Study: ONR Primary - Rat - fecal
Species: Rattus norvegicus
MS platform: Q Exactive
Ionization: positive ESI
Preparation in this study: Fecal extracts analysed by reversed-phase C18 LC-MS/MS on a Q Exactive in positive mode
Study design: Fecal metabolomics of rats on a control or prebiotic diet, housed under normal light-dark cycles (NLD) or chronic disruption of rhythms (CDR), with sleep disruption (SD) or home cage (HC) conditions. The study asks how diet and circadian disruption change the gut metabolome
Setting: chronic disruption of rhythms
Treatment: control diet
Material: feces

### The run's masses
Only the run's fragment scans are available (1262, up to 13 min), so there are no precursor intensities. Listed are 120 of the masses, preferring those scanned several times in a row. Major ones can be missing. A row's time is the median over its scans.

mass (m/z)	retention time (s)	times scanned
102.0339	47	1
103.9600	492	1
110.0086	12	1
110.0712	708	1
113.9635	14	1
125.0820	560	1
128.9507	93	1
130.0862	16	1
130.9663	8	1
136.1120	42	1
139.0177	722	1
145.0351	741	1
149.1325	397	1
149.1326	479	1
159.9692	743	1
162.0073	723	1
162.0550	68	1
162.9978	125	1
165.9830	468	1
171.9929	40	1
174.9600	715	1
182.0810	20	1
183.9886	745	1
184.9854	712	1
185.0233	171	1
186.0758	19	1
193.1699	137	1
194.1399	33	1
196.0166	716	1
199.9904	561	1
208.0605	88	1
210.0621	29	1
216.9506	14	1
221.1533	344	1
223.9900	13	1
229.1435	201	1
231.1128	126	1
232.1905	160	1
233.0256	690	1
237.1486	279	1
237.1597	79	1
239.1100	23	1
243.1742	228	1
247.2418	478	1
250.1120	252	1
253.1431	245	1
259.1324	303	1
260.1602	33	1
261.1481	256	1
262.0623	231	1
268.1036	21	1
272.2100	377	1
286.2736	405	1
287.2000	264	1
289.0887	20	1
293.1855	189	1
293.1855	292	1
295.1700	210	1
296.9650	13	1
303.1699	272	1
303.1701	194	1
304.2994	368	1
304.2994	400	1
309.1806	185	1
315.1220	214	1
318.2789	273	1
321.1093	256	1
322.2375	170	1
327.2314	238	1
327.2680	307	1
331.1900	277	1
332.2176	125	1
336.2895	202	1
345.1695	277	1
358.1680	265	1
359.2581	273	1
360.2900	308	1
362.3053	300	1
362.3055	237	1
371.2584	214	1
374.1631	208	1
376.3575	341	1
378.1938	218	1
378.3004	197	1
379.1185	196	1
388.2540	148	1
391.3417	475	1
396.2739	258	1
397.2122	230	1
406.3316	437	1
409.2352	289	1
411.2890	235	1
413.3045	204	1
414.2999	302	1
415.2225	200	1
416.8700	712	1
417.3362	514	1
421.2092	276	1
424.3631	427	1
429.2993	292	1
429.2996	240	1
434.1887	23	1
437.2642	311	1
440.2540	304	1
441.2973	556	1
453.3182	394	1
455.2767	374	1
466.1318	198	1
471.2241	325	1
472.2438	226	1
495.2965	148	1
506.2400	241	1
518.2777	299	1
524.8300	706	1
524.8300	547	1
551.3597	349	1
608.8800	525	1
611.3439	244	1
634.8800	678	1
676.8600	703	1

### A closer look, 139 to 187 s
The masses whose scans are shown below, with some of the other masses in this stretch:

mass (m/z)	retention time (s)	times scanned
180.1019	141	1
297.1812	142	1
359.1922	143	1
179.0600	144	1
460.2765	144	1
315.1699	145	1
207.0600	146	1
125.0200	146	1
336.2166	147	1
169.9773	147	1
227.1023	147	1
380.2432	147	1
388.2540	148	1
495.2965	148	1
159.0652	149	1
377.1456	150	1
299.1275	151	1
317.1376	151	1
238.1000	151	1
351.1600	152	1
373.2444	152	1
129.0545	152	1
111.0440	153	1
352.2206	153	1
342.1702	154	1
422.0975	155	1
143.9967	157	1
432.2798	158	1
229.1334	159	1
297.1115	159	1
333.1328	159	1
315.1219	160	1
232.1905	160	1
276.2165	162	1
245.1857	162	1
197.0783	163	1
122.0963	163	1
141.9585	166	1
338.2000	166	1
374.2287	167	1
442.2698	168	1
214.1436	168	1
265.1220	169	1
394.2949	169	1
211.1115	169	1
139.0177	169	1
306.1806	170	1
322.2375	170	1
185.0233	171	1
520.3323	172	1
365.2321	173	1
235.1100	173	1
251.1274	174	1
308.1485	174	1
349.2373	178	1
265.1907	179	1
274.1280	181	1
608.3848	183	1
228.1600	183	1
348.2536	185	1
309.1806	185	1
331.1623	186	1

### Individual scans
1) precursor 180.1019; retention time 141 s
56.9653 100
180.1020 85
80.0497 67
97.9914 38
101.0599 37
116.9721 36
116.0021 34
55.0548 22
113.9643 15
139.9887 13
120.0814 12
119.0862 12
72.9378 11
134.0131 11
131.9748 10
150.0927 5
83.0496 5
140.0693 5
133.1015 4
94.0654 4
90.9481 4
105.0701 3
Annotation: Tentative composition C10H14NO2+. Much of the strong signal is not assigned to this ion.

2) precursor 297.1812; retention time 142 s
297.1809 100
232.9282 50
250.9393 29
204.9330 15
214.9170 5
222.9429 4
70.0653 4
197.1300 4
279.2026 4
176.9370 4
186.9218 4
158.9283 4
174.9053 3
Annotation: Likely inorganic or metal-containing ion.

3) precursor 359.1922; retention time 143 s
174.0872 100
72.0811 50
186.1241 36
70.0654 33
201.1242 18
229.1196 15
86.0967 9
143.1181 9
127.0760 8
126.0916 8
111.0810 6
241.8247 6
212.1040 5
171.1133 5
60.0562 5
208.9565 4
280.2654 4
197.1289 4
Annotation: Tentative composition C15H27N4O6+. This spectrum alone may not be enough to confirm it.
Fragment ions:
m/z 70.0654 C4H8N+
m/z 72.0811 C4H10N+
m/z 86.0967 C5H12N+
m/z 111.0810 C7H11O+
m/z 126.0916 C7H12NO+
m/z 127.0760 C7H11O2+
m/z 143.1181 C7H15N2O+
m/z 171.1133 C8H15N2O2+
m/z 174.0872 C6H12N3O3+
m/z 186.1241 C8H16N3O2+
m/z 197.1289 C10H17N2O2+
m/z 201.1242 C9H17N2O3+
m/z 212.1040 C9H14N3O3+

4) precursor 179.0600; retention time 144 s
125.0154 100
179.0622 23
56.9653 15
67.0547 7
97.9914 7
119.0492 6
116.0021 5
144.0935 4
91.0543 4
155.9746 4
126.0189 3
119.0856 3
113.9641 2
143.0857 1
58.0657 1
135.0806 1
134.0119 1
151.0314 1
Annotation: C11H12Cl+; most likely C11H11Cl as [M+H]+. No structure assigned.
Fragment ions:
m/z 67.0547 C5H7+
m/z 125.0154 C7H6Cl+ loss of C4H6
m/z 179.0622 C11H12Cl+ precursor

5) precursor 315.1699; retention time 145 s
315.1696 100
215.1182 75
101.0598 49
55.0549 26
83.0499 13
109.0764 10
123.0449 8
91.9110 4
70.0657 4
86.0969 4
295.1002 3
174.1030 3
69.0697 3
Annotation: Tentative composition C18H23N2O3+.
Fragment ions:
m/z 55.0549 C4H7+
m/z 70.0657 C4H8N+
m/z 83.0499 C5H7O+
m/z 86.0969 C5H12N+
m/z 101.0598 C5H9O2+
m/z 109.0764 C6H9N2+
m/z 123.0449 C7H7O2+
m/z 215.1182 C13H15N2O+
m/z 315.1696 C18H23N2O3+ precursor

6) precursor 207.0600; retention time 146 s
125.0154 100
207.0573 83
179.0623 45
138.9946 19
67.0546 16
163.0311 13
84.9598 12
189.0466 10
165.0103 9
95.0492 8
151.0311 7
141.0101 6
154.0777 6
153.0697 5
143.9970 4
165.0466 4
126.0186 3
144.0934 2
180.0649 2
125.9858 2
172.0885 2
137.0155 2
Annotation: Small ions: 95.0492 C6H7O+, 67.0546 C5H7+. No formula scored well. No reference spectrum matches.

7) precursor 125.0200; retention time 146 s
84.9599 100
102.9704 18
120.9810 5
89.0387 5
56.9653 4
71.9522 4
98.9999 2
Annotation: Likely inorganic or metal-containing ion.

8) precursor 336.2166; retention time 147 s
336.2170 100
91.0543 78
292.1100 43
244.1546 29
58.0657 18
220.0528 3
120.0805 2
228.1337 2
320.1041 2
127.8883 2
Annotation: Tentative composition C19H30NO4+.
Fragment ions:
m/z 58.0657 C3H8N+
m/z 91.0543 C7H7+
m/z 244.1546 C12H22NO4+ loss of C7H8
m/z 336.2170 C19H30NO4+ precursor

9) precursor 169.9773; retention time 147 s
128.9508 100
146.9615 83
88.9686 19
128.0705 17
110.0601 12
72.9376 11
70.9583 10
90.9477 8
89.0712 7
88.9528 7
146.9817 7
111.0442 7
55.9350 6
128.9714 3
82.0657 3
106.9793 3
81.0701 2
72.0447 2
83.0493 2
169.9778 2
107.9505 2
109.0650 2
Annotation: Likely inorganic or metal-containing ion.

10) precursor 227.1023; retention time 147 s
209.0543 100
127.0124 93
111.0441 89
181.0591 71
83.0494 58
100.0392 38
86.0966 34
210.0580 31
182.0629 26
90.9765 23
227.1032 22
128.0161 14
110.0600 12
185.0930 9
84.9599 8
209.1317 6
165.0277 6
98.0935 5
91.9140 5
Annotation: Ion formula C10H15N2O4+; adduct and structure open. This scan alone may not settle the call.

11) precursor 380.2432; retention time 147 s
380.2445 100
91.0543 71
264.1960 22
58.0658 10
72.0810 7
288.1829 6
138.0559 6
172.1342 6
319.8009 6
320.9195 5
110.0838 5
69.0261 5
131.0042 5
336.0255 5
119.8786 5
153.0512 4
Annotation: Ion formula C21H34NO5+; adduct and structure open. This scan alone may not settle the call.
Fragment ions:
m/z 58.0658 C3H8N+
m/z 72.0810 C4H10N+
m/z 91.0543 C7H7+
m/z 138.0559 C7H8NO2+
m/z 172.1342 C9H18NO2+
m/z 264.1960 C16H26NO2+
m/z 380.2445 C21H34NO5+ precursor

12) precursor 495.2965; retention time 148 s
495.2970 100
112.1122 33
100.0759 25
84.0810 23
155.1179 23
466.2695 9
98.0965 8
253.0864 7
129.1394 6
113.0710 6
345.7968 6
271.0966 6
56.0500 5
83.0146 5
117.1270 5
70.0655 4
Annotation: C28H39N4O4+; most likely C28H38N4O4 as [M+H]+. No structure assigned.
Possible structures for C28H38N4O4 [M+H]+ (probability):
O=C1CC2NCCCNCCCCN(CCCN1)C(=O)CCc1ccc(O)c(c1)Oc1ccc2cc1 (in silico): 0.13
O=C1CC(c2ccc(O)cc2)NCCCNCCCCN(C(=O)C=Cc2ccc(O)cc2)CCCN1: 0.03
something else: 0.84
Fragment ions:
m/z 56.0500 C3H6N+
m/z 70.0655 C4H8N+
m/z 84.0810 C5H10N+
m/z 98.0965 C6H12N+
m/z 100.0759 C5H10NO+
m/z 112.1122 C7H14N+
m/z 113.0710 C5H9N2O+
m/z 117.1270 C7H17O+
m/z 129.1394 C7H17N2+
m/z 155.1179 C8H15N2O+
m/z 253.0864 C16H13O3+
m/z 271.0966 C16H15O4+
m/z 466.2695 C27H36N3O4+ loss of CH3N
m/z 495.2970 C28H39N4O4+ precursor

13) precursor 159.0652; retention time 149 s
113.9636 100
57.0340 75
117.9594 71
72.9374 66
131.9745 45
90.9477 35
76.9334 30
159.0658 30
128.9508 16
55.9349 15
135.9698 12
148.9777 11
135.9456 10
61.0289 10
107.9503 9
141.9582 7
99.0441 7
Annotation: Tentative composition C7H11O4+. This scan alone may not settle the call. Much of the strong signal is not assigned to this ion.

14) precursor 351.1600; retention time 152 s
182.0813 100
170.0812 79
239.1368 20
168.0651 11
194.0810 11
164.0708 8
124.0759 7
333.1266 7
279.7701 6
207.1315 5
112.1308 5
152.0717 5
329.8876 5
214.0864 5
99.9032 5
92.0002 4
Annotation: Small ions: 170.0812 C8H12NO3+, 124.0759 C7H10NO+. No formula scored well. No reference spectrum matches.

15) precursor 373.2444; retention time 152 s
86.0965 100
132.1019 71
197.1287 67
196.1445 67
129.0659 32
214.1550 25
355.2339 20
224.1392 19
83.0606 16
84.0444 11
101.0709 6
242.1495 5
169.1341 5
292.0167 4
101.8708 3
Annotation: C17H33N4O5+; most likely C17H32N4O5 as [M+H]+. No structure assigned.
Possible structures for C17H32N4O5 [M+H]+ (probability):
Gln-Ile-Leu, CCC(C)C(NC(=O)C(N)CCC(N)=O)C(=O)NC(CC(C)C)C(=O)O: 0.08
Gln-Leu-Ile, CCC(C)C(NC(=O)C(CC(C)C)NC(=O)C(N)CCC(N)=O)C(=O)O: 0.05
Gln-Leu-Leu, CC(C)CC(NC(=O)C(CC(C)C)NC(=O)C(N)CCC(N)=O)C(=O)O: 0.05
something else: 0.82
Fragment ions:
m/z 83.0606 C4H7N2+
m/z 84.0444 C4H6NO+
m/z 86.0965 C5H12N+
m/z 101.0709 C4H9N2O+
m/z 129.0659 C5H9N2O2+
m/z 132.1019 C6H14NO2+
m/z 169.1341 C9H17N2O+
m/z 196.1445 C10H18N3O+
m/z 197.1287 C10H17N2O2+
m/z 214.1550 C10H20N3O2+
m/z 224.1392 C11H18N3O2+
m/z 242.1495 C11H20N3O3+
m/z 355.2339 C17H31N4O4+ loss of H2O

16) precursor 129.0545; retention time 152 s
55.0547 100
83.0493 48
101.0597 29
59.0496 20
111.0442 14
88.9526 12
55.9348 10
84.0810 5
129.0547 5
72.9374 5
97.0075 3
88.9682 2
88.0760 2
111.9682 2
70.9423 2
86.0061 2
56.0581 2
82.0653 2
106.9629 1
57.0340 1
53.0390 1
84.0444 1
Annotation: C6H9O3+; most likely C6H8O3 as [M+H]+. No structure assigned. Class: Lactones.
Possible structures for C6H8O3 [M+H]+ (probability):
Oxepane-2,7-dione, O=C1CCCCC(=O)O1: 0.14
something else: 0.86
Fragment ions:
m/z 55.0547 C4H7+ loss of C2H2O3
m/z 59.0496 C3H7O+ loss of C3H2O2
m/z 83.0493 C5H7O+ loss of CH2O2
m/z 101.0597 C5H9O2+ loss of CO
m/z 111.0442 C6H7O2+ loss of H2O
m/z 129.0547 C6H9O3+ precursor

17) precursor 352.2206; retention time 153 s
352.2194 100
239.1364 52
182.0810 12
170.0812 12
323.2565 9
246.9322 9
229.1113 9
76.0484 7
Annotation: Tentative composition C16H31N3NaO4+.
Fragment ions:
m/z 170.0812 C8H12NO3+
m/z 182.0810 C9H12NO3+
m/z 239.1364 C10H20N2NaO3+
m/z 352.2194 C16H31N3NaO4+ precursor

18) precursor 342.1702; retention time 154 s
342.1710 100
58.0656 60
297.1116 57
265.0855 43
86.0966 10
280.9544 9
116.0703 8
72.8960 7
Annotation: Ion formula C20H24NO4+; adduct and structure open.
Fragment ions:
m/z 58.0656 C3H8N+
m/z 86.0966 C5H12N+
m/z 116.0703 C5H10NO2+
m/z 265.0855 C17H13O3+
m/z 297.1116 C18H17O4+ loss of C2H7N
m/z 342.1710 C20H24NO4+ precursor

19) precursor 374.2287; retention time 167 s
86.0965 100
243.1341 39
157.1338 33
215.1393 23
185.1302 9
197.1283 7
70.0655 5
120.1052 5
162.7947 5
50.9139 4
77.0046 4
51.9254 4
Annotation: C17H32N3O6+; most likely C17H31N3O6 as [M+H]+. No structure assigned.
Fragment ions:
m/z 70.0655 C4H8N+
m/z 86.0965 C5H12N+
m/z 157.1338 C8H17N2O+
m/z 197.1283 C10H17N2O2+
m/z 215.1393 C10H19N2O3+
m/z 243.1341 C11H19N2O4+

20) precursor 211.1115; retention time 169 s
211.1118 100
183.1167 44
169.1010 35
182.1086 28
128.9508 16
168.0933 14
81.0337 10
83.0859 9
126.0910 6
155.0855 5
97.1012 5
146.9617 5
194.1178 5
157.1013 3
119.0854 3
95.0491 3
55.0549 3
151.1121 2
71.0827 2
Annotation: Ion formula C15H15O+; adduct and structure open.
Fragment ions:
m/z 55.0549 C4H7+
m/z 81.0337 C5H5O+
m/z 95.0491 C6H7O+
m/z 119.0854 C9H11+ loss of C6H4O
m/z 155.0855 C12H11+ loss of C3H4O
m/z 157.1013 C12H13+ loss of C3H2O
m/z 168.0933 C13H12+•
m/z 169.1010 C13H13+ loss of C2H2O
m/z 182.1086 C14H14+•
m/z 183.1167 C14H15+ loss of CO
m/z 211.1118 C15H15O+ precursor

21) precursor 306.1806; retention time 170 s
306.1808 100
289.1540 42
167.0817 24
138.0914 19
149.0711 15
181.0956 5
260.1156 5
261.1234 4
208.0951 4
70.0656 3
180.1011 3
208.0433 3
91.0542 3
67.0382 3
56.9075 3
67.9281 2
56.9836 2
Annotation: Tentative composition C16H24N3O3+.
Fragment ions:
m/z 70.0656 C4H8N+
m/z 91.0542 C7H7+
m/z 138.0914 C8H12NO+
m/z 149.0711 C8H9N2O+
m/z 167.0817 C8H11N2O2+
m/z 180.1011 C10H14NO2+
m/z 260.1156 C14H16N2O3+•
m/z 261.1234 C14H17N2O3+ loss of C2H7N
m/z 289.1540 C16H21N2O3+ loss of NH3
m/z 306.1808 C16H24N3O3+ precursor

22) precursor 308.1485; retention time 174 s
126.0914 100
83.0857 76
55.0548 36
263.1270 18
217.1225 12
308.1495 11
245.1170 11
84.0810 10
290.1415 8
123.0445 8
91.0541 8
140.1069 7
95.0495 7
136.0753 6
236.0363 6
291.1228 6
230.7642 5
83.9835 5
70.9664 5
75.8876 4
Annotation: Ion formula C16H22NO5+; adduct and structure open.
Fragment ions:
m/z 55.0548 C4H7+
m/z 83.0857 C6H11+
m/z 84.0810 C5H10N+
m/z 91.0541 C7H7+
m/z 95.0495 C6H7O+
m/z 123.0445 C7H7O2+
m/z 126.0914 C7H12NO+
m/z 136.0753 C8H10NO+
m/z 140.1069 C8H14NO+
m/z 217.1225 C14H17O2+ loss of C2H5NO3
m/z 245.1170 C15H17O3+ loss of CH5NO2
m/z 263.1270 C15H19O4+ loss of CH3NO
m/z 291.1228 C16H19O5+ loss of NH3
m/z 308.1495 C16H22NO5+ precursor

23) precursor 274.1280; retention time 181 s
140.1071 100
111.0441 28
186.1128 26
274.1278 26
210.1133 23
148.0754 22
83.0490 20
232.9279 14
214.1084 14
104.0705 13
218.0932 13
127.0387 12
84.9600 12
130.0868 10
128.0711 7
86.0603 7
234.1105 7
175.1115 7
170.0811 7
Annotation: Ion formula C12H20NO6+; adduct and structure open.
Fragment ions:
m/z 83.0490 C5H7O+
m/z 86.0603 C4H8NO+
m/z 104.0705 C4H10NO2+
m/z 111.0441 C6H7O2+
m/z 127.0387 C6H7O3+
m/z 128.0711 C6H10NO2+
m/z 130.0868 C6H12NO2+
m/z 140.1071 C8H14NO+
m/z 148.0754 C9H10NO+
m/z 170.0811 C8H12NO3+
m/z 186.1128 C9H16NO3+ loss of C3H4O3
m/z 210.1133 C11H16NO3+ loss of CH2O2 + H2O
m/z 214.1084 C10H16NO4+ loss of C2H4O2
m/z 274.1278 C12H20NO6+ precursor

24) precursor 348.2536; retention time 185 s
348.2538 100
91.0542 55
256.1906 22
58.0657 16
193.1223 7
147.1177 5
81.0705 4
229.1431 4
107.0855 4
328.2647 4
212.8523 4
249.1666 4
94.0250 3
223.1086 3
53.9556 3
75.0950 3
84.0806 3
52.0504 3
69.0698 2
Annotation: Ion formula C21H34NO3+; adduct and structure open.
Fragment ions:
m/z 58.0657 C3H8N+
m/z 69.0698 C5H9+
m/z 81.0705 C6H9+
m/z 84.0806 C5H10N+
m/z 91.0542 C7H7+
m/z 107.0855 C8H11+
m/z 147.1177 C11H15+
m/z 193.1223 C12H17O2+
m/z 256.1906 C14H26NO3+ loss of C7H8
m/z 348.2538 C21H34NO3+ precursor

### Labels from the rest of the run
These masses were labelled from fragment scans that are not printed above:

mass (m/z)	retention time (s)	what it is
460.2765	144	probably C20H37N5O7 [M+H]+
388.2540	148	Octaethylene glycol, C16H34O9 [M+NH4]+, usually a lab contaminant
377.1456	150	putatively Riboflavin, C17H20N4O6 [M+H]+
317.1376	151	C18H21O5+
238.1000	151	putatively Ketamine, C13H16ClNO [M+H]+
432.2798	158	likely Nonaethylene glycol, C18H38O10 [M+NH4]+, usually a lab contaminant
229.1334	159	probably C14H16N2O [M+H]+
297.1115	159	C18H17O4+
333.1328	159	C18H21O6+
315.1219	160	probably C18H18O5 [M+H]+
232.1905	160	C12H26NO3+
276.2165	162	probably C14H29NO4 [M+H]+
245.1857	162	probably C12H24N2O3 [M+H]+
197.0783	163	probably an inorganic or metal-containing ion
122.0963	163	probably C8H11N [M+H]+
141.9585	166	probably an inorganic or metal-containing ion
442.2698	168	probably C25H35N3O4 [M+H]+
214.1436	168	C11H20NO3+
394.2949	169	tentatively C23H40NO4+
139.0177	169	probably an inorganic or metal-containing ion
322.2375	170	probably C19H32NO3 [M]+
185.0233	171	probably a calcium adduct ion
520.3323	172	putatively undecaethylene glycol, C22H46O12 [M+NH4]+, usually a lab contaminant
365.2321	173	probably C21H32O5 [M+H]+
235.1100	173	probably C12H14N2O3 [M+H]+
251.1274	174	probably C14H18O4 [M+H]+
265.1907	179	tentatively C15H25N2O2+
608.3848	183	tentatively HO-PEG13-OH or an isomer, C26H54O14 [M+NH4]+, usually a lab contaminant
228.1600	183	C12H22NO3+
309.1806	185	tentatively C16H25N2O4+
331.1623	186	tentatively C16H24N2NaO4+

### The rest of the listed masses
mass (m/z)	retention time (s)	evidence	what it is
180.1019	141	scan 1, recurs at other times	tentatively C10H14NO2+ (the spectrum may be mixed) (perhaps background, or a peak's tail)
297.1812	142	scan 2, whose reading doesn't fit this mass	no label
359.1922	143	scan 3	tentatively C15H27N4O6+
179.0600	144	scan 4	probably C11H11Cl [M+H]+
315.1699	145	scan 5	tentatively C18H23N2O3+
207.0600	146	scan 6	no label
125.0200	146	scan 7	probably an inorganic or metal-containing ion
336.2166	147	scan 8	tentatively C19H30NO4+
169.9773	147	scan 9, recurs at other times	probably an inorganic or metal-containing ion (perhaps background, or a peak's tail)
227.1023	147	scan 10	probably C10H15N2O4+
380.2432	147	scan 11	probably C21H34NO5+
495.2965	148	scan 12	probably C28H38N4O4 [M+H]+
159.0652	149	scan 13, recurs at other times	tentatively C7H11O4+ (the spectrum may be mixed) (perhaps background, or a peak's tail)
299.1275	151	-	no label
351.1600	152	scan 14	no label
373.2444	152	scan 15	probably C17H32N4O5 [M+H]+
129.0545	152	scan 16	probably C6H8O3 [M+H]+
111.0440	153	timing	probably [M+H-H2O]+ of the molecule that gives 129.0545 (C6H8O3)
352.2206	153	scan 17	tentatively C16H31N3NaO4+
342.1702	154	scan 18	C20H24NO4+
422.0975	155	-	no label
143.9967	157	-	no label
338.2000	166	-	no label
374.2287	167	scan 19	probably C17H31N3O6 [M+H]+
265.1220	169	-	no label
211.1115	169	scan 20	C15H15O+
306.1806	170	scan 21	tentatively C16H24N3O3+
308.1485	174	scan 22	C16H22NO5+
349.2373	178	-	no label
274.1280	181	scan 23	C12H20NO6+
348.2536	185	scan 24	C21H34NO3+

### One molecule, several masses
- At 152 s, 2 masses probably come from one molecule, C6H8O3: 129.0545 [M+H]+ and 111.0440 [M+H-H2O]+.